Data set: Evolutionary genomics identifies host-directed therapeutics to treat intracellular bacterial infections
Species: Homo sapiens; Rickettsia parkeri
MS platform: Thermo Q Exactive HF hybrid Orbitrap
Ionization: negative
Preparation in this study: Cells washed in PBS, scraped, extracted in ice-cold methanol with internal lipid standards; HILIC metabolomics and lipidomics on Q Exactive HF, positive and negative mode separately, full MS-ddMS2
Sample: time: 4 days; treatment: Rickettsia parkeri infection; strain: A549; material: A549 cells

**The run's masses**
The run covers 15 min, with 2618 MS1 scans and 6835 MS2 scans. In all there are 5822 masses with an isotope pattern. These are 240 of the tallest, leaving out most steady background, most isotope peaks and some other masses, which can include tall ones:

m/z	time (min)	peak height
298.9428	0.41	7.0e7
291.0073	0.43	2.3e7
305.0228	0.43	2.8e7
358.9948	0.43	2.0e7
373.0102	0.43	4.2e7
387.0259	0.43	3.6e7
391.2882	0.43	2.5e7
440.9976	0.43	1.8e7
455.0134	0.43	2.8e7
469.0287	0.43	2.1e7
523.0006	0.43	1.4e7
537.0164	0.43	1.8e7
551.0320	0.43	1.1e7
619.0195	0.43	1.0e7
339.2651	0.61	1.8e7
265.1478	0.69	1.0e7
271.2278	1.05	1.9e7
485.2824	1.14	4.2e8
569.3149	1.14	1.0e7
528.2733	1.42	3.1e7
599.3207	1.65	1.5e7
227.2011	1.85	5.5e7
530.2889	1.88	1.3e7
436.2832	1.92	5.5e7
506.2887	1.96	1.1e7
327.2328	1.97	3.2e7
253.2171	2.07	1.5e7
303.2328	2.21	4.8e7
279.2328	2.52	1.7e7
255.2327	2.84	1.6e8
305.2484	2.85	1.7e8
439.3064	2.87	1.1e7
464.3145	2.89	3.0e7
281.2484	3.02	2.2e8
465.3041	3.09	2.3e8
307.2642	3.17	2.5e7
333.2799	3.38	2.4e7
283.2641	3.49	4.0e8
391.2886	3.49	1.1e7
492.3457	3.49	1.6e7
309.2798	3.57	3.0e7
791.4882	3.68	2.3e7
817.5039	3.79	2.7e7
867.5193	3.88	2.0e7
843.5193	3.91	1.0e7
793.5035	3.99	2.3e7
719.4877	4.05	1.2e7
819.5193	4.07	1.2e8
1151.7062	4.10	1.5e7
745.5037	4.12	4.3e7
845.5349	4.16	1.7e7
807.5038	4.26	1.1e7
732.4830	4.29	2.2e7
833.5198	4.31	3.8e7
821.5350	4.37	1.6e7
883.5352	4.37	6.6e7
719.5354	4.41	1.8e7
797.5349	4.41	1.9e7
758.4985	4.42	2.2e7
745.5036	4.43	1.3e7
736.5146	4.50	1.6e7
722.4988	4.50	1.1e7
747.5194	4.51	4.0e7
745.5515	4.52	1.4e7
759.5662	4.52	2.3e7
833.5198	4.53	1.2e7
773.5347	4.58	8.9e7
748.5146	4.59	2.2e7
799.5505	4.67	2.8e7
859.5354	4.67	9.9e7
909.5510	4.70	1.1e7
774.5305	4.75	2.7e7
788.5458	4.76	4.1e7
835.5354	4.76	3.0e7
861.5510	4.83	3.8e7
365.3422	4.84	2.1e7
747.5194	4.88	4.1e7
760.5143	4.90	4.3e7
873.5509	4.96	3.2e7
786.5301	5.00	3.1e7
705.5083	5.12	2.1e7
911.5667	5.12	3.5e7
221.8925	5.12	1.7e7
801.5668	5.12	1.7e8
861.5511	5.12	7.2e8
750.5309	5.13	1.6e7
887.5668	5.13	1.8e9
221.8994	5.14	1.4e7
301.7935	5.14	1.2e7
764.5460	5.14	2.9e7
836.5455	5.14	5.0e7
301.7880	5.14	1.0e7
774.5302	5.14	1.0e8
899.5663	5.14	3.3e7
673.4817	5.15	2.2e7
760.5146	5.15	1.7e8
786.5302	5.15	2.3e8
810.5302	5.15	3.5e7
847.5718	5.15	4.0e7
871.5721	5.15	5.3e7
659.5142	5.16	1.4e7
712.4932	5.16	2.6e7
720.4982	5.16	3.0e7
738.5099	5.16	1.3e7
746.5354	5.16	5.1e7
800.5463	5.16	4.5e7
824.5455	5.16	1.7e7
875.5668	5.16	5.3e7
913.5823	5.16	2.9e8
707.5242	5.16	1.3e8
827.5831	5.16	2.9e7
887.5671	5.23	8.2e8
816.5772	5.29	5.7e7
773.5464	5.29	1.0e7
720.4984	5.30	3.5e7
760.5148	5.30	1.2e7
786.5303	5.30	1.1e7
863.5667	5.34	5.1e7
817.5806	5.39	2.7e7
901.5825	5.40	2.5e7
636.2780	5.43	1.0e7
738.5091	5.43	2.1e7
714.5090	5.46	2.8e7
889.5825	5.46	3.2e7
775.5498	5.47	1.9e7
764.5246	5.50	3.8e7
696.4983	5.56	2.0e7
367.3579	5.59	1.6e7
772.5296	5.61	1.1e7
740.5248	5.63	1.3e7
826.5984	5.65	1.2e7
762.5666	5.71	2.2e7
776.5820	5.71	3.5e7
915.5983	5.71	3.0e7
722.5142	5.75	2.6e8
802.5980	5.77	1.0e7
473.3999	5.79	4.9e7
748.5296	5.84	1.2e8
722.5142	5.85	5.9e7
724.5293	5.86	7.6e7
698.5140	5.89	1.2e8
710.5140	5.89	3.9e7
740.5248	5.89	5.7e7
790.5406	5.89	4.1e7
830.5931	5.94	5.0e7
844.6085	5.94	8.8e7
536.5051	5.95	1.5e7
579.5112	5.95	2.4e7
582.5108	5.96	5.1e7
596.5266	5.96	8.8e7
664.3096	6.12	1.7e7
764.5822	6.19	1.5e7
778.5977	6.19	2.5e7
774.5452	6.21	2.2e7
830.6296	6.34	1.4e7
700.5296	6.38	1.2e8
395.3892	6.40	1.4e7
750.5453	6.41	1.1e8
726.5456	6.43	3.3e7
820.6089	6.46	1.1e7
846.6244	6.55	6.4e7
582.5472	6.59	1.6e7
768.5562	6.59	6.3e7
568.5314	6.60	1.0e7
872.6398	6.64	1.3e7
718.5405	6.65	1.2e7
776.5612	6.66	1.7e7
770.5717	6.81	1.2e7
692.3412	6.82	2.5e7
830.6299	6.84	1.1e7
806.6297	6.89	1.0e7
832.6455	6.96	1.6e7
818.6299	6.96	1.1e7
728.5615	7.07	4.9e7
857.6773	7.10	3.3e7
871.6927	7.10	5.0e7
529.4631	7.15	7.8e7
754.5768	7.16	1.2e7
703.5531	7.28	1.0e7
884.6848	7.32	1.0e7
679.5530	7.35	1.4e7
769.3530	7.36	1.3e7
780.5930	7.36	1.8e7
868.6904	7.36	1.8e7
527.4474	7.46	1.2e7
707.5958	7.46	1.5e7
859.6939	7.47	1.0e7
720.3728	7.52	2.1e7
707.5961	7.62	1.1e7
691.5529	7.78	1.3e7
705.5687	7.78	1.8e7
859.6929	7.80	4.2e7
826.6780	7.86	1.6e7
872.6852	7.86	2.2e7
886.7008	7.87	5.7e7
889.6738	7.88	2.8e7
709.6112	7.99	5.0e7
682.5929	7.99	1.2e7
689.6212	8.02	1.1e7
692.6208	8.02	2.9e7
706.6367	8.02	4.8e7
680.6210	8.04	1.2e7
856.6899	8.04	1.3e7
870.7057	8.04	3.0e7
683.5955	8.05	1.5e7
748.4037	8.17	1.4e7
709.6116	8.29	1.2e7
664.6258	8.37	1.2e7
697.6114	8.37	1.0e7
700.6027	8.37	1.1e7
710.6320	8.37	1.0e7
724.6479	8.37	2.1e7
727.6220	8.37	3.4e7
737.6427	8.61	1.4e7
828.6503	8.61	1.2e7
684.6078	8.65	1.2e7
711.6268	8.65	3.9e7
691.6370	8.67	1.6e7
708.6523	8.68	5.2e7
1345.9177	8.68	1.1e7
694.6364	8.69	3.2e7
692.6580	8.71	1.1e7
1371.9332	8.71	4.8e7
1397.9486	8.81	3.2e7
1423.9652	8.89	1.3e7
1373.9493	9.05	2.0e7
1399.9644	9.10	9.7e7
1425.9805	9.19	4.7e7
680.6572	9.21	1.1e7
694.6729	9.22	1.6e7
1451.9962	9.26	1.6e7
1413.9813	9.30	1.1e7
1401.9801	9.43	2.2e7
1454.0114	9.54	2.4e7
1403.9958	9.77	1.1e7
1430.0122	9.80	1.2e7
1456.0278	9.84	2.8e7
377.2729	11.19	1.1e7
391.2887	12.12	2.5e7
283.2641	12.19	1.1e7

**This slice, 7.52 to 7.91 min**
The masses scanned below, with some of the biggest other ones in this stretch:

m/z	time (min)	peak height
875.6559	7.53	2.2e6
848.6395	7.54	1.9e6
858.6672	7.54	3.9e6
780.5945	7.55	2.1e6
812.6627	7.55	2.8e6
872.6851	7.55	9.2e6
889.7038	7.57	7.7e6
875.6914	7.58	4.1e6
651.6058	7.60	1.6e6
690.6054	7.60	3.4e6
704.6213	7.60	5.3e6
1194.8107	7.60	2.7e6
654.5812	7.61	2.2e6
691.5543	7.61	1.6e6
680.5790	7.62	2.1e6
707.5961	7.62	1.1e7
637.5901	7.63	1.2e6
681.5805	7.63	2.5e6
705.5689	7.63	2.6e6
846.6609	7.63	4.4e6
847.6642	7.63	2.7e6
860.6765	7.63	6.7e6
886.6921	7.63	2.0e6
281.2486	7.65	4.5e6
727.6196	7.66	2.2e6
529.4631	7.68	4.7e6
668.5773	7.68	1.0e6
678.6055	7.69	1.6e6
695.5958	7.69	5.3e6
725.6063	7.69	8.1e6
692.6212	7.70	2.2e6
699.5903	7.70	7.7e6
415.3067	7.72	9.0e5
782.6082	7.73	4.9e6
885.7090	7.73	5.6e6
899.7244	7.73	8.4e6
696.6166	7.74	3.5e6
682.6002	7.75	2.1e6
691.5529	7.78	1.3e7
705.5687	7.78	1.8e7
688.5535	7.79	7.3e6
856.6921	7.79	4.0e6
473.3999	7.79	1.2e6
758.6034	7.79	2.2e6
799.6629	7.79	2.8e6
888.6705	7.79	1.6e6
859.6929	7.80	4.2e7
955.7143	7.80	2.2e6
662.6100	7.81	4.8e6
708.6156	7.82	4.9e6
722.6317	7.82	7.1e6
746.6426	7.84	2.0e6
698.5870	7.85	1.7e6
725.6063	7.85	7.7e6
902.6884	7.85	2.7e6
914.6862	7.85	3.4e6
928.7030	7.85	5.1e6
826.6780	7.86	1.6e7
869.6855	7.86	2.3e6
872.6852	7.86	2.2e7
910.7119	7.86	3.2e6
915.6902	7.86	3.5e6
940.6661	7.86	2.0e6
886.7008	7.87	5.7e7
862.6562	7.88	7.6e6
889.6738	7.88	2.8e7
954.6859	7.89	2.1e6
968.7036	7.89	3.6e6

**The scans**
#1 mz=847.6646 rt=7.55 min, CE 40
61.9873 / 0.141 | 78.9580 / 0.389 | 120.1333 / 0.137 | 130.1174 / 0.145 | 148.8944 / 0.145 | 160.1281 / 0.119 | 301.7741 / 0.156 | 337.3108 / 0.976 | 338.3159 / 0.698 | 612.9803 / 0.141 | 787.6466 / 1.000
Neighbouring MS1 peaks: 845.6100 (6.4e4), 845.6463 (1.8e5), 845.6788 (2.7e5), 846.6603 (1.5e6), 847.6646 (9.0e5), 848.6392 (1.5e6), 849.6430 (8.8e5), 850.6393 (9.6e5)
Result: Ion formula probably C47H93NO9P-. Likely class: Glycerophospholipids. The selected precursor is its M+1 isotope peak.

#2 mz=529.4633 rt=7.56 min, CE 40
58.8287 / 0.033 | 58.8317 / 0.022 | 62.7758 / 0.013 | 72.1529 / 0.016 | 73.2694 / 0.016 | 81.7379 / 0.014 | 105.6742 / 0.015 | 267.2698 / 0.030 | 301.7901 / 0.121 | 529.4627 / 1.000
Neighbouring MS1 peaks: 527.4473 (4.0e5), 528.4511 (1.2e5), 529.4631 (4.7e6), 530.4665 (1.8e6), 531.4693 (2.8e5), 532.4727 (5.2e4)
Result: Ion formula probably C35H61O3-.

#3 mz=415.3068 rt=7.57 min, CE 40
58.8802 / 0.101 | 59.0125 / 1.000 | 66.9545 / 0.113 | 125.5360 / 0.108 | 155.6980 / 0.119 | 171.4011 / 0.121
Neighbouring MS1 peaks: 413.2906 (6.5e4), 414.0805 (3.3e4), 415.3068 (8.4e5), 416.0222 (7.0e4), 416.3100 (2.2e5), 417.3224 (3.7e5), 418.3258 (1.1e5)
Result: Ion formula probably C23H43O6-. A better scan would help confirm this.

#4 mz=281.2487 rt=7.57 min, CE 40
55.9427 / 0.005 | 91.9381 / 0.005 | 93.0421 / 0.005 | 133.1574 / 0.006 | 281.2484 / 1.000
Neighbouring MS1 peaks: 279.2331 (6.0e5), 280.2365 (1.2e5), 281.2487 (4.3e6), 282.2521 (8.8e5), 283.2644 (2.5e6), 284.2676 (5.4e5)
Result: Ion formula probably C18H33O2-. A better scan would help confirm this.

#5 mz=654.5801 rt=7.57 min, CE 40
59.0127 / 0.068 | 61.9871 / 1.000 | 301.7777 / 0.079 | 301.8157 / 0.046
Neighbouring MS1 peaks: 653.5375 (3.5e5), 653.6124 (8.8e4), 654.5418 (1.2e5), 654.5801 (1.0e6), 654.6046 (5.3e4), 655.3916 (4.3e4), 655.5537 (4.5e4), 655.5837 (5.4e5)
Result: Reads as inorganic or metal-containing ion.

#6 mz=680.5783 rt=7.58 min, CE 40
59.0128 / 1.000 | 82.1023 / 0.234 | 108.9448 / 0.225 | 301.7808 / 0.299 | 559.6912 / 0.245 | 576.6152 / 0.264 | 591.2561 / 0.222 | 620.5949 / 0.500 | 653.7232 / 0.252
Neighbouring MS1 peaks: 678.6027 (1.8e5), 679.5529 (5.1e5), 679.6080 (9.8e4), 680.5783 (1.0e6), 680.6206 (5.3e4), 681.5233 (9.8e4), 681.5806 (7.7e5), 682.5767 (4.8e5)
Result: Reads as inorganic or metal-containing ion.

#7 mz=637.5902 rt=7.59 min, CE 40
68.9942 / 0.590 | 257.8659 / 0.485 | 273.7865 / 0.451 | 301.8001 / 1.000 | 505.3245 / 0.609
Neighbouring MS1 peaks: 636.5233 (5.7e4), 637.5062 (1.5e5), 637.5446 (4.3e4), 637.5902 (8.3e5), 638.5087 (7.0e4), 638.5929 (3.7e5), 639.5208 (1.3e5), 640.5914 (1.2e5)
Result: Reads as inorganic or metal-containing ion.

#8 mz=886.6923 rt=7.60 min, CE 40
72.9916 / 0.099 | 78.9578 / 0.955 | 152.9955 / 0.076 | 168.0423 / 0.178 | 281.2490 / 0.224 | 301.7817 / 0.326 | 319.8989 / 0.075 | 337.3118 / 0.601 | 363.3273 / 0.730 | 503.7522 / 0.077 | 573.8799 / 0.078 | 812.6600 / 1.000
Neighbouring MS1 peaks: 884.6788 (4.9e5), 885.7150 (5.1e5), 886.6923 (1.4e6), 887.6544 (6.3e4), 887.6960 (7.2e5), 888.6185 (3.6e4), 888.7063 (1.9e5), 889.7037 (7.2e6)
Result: Ion formula C50H97NO9P-; adduct and structure open.

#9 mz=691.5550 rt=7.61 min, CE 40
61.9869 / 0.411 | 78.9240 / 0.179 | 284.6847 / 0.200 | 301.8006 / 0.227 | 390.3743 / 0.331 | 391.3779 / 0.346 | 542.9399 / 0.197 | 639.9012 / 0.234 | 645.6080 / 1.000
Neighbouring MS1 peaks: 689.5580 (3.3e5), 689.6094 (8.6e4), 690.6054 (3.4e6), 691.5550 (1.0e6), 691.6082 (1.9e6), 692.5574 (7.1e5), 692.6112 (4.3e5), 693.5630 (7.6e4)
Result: Reads as inorganic or metal-containing ion. The spectrum may be mixed.

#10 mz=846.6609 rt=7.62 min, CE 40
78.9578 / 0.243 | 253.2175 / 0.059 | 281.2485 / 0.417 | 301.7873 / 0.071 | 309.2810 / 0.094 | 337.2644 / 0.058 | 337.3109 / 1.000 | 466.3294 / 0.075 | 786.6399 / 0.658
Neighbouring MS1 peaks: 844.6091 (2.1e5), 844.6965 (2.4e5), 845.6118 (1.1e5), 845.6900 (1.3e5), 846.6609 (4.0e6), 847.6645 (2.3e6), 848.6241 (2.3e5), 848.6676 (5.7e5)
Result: Tentatively the lipid PC O-38:1 (C46H92NO7P, [M+HCOO]-).
Annotated peaks:
  m/z 253.2175 C16H29O2-
  m/z 281.2485 C18H33O2-
  m/z 337.3109 C22H41O2-
  m/z 466.3294 C23H49NO6P-

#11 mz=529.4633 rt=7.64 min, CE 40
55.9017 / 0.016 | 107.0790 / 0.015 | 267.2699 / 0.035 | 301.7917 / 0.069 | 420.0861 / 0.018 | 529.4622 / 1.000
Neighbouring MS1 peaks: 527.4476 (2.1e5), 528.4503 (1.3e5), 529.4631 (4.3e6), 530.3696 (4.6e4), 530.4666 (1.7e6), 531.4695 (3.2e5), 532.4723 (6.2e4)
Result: Ion formula probably C35H61O3-.

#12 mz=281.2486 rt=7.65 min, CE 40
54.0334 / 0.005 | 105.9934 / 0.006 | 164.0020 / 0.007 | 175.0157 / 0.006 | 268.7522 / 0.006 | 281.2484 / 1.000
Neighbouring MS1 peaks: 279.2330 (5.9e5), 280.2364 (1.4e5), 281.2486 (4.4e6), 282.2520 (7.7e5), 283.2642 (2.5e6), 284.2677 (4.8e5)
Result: Ion formula probably C18H33O2-. A better scan would help confirm this.

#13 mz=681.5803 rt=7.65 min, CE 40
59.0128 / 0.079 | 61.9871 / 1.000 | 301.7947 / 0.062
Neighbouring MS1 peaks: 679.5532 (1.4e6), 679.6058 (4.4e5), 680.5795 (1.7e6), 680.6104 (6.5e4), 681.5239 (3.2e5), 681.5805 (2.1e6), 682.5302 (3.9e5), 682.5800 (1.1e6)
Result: Reads as inorganic or metal-containing ion.

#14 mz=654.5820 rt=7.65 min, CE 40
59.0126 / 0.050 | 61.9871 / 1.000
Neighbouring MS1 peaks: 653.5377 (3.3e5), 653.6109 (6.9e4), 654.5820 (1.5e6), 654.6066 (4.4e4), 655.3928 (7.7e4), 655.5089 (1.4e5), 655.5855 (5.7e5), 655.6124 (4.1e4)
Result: Reads as inorganic or metal-containing ion. A better scan would help confirm this.

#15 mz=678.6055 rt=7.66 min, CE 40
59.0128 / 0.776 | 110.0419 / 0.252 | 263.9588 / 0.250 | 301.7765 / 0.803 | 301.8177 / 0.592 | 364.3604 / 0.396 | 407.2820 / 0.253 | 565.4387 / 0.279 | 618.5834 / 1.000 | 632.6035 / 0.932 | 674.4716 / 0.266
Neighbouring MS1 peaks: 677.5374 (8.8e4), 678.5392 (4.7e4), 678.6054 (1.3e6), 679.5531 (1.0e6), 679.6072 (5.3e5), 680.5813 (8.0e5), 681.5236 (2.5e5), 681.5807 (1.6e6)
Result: Ion formula C42H80NO5-; adduct and structure open. A better scan would help confirm this.

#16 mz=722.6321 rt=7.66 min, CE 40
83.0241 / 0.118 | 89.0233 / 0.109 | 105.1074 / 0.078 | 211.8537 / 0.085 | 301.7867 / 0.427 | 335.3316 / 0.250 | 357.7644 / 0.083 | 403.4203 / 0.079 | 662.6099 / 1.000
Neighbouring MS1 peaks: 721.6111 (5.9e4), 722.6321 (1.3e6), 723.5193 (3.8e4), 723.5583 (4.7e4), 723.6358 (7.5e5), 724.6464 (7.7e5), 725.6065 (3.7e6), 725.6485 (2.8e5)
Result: C44H84NO6-; most likely C42H81NO4 as [M+CH3COO]-. No structure assigned.
Annotated peaks:
  m/z 89.0233 C3H5O3-
  m/z 335.3316 C23H43O-
  m/z 662.6099 C42H80NO4- (loss of C2H4O2)

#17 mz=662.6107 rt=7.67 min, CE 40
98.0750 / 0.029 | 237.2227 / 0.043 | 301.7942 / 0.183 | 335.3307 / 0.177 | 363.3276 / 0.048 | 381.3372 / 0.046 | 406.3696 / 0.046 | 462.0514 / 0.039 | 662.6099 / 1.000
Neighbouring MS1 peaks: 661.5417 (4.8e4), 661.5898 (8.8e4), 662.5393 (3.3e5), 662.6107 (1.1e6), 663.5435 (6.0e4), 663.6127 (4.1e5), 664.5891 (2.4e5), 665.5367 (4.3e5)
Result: Appears at about the same time as scan 16, and the two masses fit one molecule, C42H81NO4, as [M+CH3COO]- there and [M-H]- here. The ion is then C42H80NO4-.
Annotated peaks:
  m/z 237.2227 C16H29O-
  m/z 335.3307 C23H43O-
  m/z 381.3372 C24H45O3-
  m/z 406.3696 C26H48NO2-
  m/z 662.6099 C42H80NO4- precursor

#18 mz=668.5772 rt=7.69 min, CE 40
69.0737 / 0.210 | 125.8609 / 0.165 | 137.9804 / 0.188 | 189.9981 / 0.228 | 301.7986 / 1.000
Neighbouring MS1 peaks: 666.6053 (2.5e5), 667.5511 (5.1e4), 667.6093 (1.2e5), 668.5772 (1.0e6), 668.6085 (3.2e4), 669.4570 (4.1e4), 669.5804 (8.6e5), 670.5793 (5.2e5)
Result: Comes out with scan 15, and the two masses fit one molecule, C41H79NO3, as [M+HCOO]- there and [M+Cl]- here. Without that clue: Reads as inorganic or metal-containing ion.

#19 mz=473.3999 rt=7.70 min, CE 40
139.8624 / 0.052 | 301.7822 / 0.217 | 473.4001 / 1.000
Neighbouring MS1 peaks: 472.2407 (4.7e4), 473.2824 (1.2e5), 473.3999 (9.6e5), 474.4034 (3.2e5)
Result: Ion formula probably C31H53O3-. A better scan would help confirm this.

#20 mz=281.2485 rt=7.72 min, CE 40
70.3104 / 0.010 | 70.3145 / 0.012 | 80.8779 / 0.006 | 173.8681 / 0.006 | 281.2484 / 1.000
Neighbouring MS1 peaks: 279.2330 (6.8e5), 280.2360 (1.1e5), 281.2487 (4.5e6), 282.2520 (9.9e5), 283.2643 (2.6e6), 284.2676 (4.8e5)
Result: Ion formula probably C18H33O2-. A better scan would help confirm this.

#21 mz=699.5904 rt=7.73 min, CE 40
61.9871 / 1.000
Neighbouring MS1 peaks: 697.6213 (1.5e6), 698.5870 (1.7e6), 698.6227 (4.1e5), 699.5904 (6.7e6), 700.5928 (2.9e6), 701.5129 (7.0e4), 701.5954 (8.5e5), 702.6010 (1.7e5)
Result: Reads as inorganic or metal-containing ion. A better scan would help confirm this.

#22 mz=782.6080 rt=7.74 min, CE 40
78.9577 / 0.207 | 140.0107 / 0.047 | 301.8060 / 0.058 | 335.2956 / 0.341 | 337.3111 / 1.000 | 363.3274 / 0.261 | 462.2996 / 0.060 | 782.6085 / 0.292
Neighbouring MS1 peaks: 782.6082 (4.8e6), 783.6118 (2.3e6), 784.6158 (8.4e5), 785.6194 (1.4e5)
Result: Tentatively the lipid PE O-40:3 (C45H86NO7P, [M-H]-).
Annotated peaks:
  m/z 140.0107 C2H7NO4P-
  m/z 335.2956 C22H39O2-
  m/z 337.3111 C22H41O2-
  m/z 363.3274 C24H43O2-
  m/z 462.2996 C23H45NO6P-
  m/z 782.6085 C45H85NO7P- precursor

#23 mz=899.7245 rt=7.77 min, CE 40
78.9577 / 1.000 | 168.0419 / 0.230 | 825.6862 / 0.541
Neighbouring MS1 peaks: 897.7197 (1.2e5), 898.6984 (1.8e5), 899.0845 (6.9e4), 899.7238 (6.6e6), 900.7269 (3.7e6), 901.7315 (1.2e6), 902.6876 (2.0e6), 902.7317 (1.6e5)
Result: Ion formula C51H100N2O8P-; adduct and structure open.

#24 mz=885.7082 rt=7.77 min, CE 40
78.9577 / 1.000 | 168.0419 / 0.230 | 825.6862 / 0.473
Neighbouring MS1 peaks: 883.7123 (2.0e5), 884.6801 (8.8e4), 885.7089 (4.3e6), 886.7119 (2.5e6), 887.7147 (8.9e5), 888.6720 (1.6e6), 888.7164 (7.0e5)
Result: Level 3: SM 44:2;O2 | C49H97N2O6P | [M+HCOO]-.
Annotated peaks:
  m/z 168.0419 C4H11NO4P-
  m/z 825.6862 C48H94N2O6P- (loss of C2H4O2)

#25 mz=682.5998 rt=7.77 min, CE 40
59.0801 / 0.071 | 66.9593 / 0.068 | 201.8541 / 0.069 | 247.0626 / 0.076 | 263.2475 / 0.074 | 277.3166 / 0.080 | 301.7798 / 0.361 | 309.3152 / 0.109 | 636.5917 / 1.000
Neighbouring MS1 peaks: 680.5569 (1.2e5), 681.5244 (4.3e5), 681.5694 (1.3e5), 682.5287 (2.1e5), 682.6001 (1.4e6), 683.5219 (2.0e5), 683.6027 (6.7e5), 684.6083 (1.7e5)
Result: Ion formula probably C41H80NO6-.
Annotated peaks:
  m/z 309.3152 C21H41O-
  m/z 636.5917 C40H78NO4- (loss of CH2O2)

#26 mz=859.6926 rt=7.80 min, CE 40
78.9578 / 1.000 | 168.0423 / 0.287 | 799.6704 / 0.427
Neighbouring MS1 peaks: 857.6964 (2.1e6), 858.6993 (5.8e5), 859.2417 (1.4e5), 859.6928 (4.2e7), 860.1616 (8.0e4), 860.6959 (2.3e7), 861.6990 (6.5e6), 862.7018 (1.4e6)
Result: Level 3: SM 42:1;O2 | C47H95N2O6P | [M+HCOO]-.
Annotated peaks:
  m/z 168.0423 C4H11NO4P-
  m/z 799.6704 C46H92N2O6P- (loss of C2H4O2)

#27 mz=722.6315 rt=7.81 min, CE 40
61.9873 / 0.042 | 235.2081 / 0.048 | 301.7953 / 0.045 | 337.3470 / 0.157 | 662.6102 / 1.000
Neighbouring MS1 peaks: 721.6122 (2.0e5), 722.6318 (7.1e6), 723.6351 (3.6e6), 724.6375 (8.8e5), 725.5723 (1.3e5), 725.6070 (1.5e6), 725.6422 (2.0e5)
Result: C44H84NO6-; most likely C42H81NO4 as [M+CH3COO]-. No structure assigned.
Annotated peaks:
  m/z 337.3470 C23H45O-
  m/z 662.6102 C42H80NO4- (loss of C2H4O2)

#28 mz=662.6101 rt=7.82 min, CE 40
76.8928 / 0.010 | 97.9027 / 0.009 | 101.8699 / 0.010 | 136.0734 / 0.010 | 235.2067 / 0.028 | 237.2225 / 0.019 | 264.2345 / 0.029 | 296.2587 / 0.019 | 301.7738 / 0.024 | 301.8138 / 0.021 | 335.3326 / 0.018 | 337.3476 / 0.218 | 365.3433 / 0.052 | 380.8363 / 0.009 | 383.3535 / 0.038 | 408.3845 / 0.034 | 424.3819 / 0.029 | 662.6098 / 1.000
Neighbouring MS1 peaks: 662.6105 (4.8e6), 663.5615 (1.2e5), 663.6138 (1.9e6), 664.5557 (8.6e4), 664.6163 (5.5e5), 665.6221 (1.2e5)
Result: Comes out with scan 16, and together they fit one molecule, C42H81NO4, as [M+CH3COO]- there and [M-H]- here. That would make the ion C42H80NO4-.
Annotated peaks:
  m/z 235.2067 C16H27O-
  m/z 237.2225 C16H29O-
  m/z 296.2587 C18H34NO2-
  m/z 337.3476 C23H45O-
  m/z 383.3535 C24H47O3-
  m/z 408.3845 C26H50NO2-
  m/z 662.6098 C42H80NO4- precursor

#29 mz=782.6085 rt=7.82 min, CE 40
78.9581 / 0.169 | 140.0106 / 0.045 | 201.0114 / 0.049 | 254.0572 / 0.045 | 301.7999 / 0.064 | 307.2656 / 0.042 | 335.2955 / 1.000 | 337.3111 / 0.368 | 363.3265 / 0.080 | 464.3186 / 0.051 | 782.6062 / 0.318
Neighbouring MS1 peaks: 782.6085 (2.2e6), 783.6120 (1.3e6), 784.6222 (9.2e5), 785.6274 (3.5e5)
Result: C45H85NO7P-; most likely C45H86NO7P as [M-H]-. No structure assigned.
Annotated peaks:
  m/z 78.9581 O3P-
  m/z 335.2955 C22H39O2-
  m/z 337.3111 C22H41O2-
  m/z 363.3265 C24H43O2-
  m/z 782.6062 C45H85NO7P- precursor

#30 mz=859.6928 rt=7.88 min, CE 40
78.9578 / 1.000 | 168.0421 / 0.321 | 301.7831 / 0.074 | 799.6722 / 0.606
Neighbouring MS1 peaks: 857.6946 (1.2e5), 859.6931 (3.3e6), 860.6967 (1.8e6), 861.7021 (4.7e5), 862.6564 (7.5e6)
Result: Fragments are those of a sphingomyelin. Mass fits SM 42:1;O2, C47H95N2O6P, as [M+HCOO]-.
Annotated peaks:
  m/z 168.0421 C4H11NO4P-

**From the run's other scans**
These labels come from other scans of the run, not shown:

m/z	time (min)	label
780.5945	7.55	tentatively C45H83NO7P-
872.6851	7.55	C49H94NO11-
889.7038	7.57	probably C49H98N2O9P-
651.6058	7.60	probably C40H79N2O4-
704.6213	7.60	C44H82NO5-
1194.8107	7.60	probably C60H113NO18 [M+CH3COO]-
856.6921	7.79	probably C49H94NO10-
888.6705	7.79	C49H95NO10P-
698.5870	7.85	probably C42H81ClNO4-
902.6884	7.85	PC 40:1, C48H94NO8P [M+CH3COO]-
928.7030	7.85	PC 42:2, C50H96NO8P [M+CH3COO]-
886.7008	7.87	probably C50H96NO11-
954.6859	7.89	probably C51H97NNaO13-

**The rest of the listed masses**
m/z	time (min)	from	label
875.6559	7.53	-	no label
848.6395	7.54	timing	probably [M+Cl]- of the molecule that gives 872.6851 (C47H91NO9)
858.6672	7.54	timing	probably [M+HCOO]- of the molecule that gives 872.6851 (C47H91NO9)
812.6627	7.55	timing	probably [M-H]- of the molecule that gives 872.6851 (C47H91NO9)
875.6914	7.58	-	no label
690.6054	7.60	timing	probably [M+HCOO]- of the molecule that gives 704.6213 (C42H79NO3)
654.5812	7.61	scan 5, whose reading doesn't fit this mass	no label
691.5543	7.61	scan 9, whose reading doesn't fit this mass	no label
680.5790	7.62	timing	probably [M+Cl]- of the molecule that gives 704.6213 (C42H79NO3)
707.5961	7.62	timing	probably [M+NO3]- of the molecule that gives 704.6213 (C42H79NO3)
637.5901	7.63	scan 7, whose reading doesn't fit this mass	no label
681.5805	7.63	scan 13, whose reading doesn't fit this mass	no label
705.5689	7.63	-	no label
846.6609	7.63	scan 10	tentatively PC O-38:1, C46H92NO7P [M+HCOO]-
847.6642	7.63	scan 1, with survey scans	probably an isotope peak of 846.6609
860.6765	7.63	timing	probably [M+CH3COO]- of the molecule that gives 846.6609 (tentatively PC O-38:1)
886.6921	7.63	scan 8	probably C50H97NO9P-
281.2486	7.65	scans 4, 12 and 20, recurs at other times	tentatively C18H33O2- (perhaps background, or a peak's tail)
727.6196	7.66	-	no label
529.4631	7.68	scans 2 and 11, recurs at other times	tentatively C35H61O3- (perhaps background, or a peak's tail)
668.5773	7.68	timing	probably [M+Cl]- of the molecule that gives 678.6055 (C41H79NO3)
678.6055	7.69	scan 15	probably C42H80NO5-, which with 692.6212, 668.5773 and 695.5958 fits [M+HCOO]- of C41H79NO3
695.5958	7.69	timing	probably [M+NO3]- of the molecule that gives 678.6055 (C41H79NO3)
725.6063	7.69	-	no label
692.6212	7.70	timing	probably [M+CH3COO]- of the molecule that gives 678.6055 (C41H79NO3)
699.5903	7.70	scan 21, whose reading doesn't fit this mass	no label
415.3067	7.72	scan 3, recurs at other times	tentatively C23H43O6- (perhaps background, or a peak's tail)
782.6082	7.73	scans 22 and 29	tentatively PE O-40:3, C45H86NO7P [M-H]-
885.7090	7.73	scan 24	SM 44:2;O2, C49H97N2O6P [M+HCOO]-
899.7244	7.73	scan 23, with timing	probably [M+CH3COO]- of the molecule that gives 885.7090 (SM 44:2;O2)
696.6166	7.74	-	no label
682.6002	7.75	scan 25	tentatively C41H80NO6-
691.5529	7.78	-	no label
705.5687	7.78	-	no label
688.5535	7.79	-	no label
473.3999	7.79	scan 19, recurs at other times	tentatively C31H53O3- (perhaps background, or a peak's tail)
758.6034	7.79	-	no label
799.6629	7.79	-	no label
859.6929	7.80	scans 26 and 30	SM 42:1;O2, C47H95N2O6P [M+HCOO]-
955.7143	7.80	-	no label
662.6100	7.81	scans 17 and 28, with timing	probably [M-H]- of the molecule that gives 722.6317 (C42H81NO4)
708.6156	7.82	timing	probably [M+HCOO]- of the molecule that gives 722.6317 (C42H81NO4)
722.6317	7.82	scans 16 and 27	probably C42H81NO4 [M+CH3COO]-
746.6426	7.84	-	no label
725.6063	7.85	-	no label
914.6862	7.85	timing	probably [M+HCOO]- of the molecule that gives 928.7030 (PC 42:2)
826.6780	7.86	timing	probably [M-H]- of the molecule that gives 886.7008 (C48H93NO9)
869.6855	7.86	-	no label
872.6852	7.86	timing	probably [M+HCOO]- of the molecule that gives 886.7008 (C48H93NO9)
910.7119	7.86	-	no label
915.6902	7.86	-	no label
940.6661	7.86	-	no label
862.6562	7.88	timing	probably [M+Cl]- of the molecule that gives 886.7008 (C48H93NO9)
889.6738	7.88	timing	probably [M+NO3]- of the molecule that gives 886.7008 (C48H93NO9)
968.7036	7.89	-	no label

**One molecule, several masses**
- At 7.55 min, 4 masses probably come from one molecule, C47H91NO9: 872.6851 [M+CH3COO]-, 812.6627 [M-H]-, 858.6672 [M+HCOO]- and 848.6395 [M+Cl]-.
- At 7.60 min, 4 masses probably come from one molecule, C42H79NO3: 704.6213 [M+CH3COO]-, 690.6054 [M+HCOO]-, 680.5790 [M+Cl]- and 707.5961 [M+NO3]-.
- At 7.63 min, 2 masses probably come from one molecule, tentatively PC O-38:1 (C46H92NO7P): 846.6609 [M+HCOO]- and 860.6765 [M+CH3COO]-.
- At 7.69 min, 4 masses probably come from one molecule, C41H79NO3: 678.6055 [M+HCOO]-, 692.6212 [M+CH3COO]-, 668.5773 [M+Cl]- and 695.5958 [M+NO3]-.
- At 7.73 min, 2 masses probably come from one molecule, SM 44:2;O2 (C49H97N2O6P): 885.7090 [M+HCOO]- and 899.7244 [M+CH3COO]-.
- At 7.82 min, 3 masses probably come from one molecule, C42H81NO4: 722.6317 [M+CH3COO]-, 662.6100 [M-H]- and 708.6156 [M+HCOO]-.
- At 7.85 min, 2 masses probably come from one molecule, PC 42:2 (C50H96NO8P): 928.7030 [M+CH3COO]- and 914.6862 [M+HCOO]-.
- At 7.87 min, 5 masses probably come from one molecule, C48H93NO9: 886.7008 [M+CH3COO]-, 826.6780 [M-H]-, 872.6852 [M+HCOO]-, 862.6562 [M+Cl]- and 889.6738 [M+NO3]-.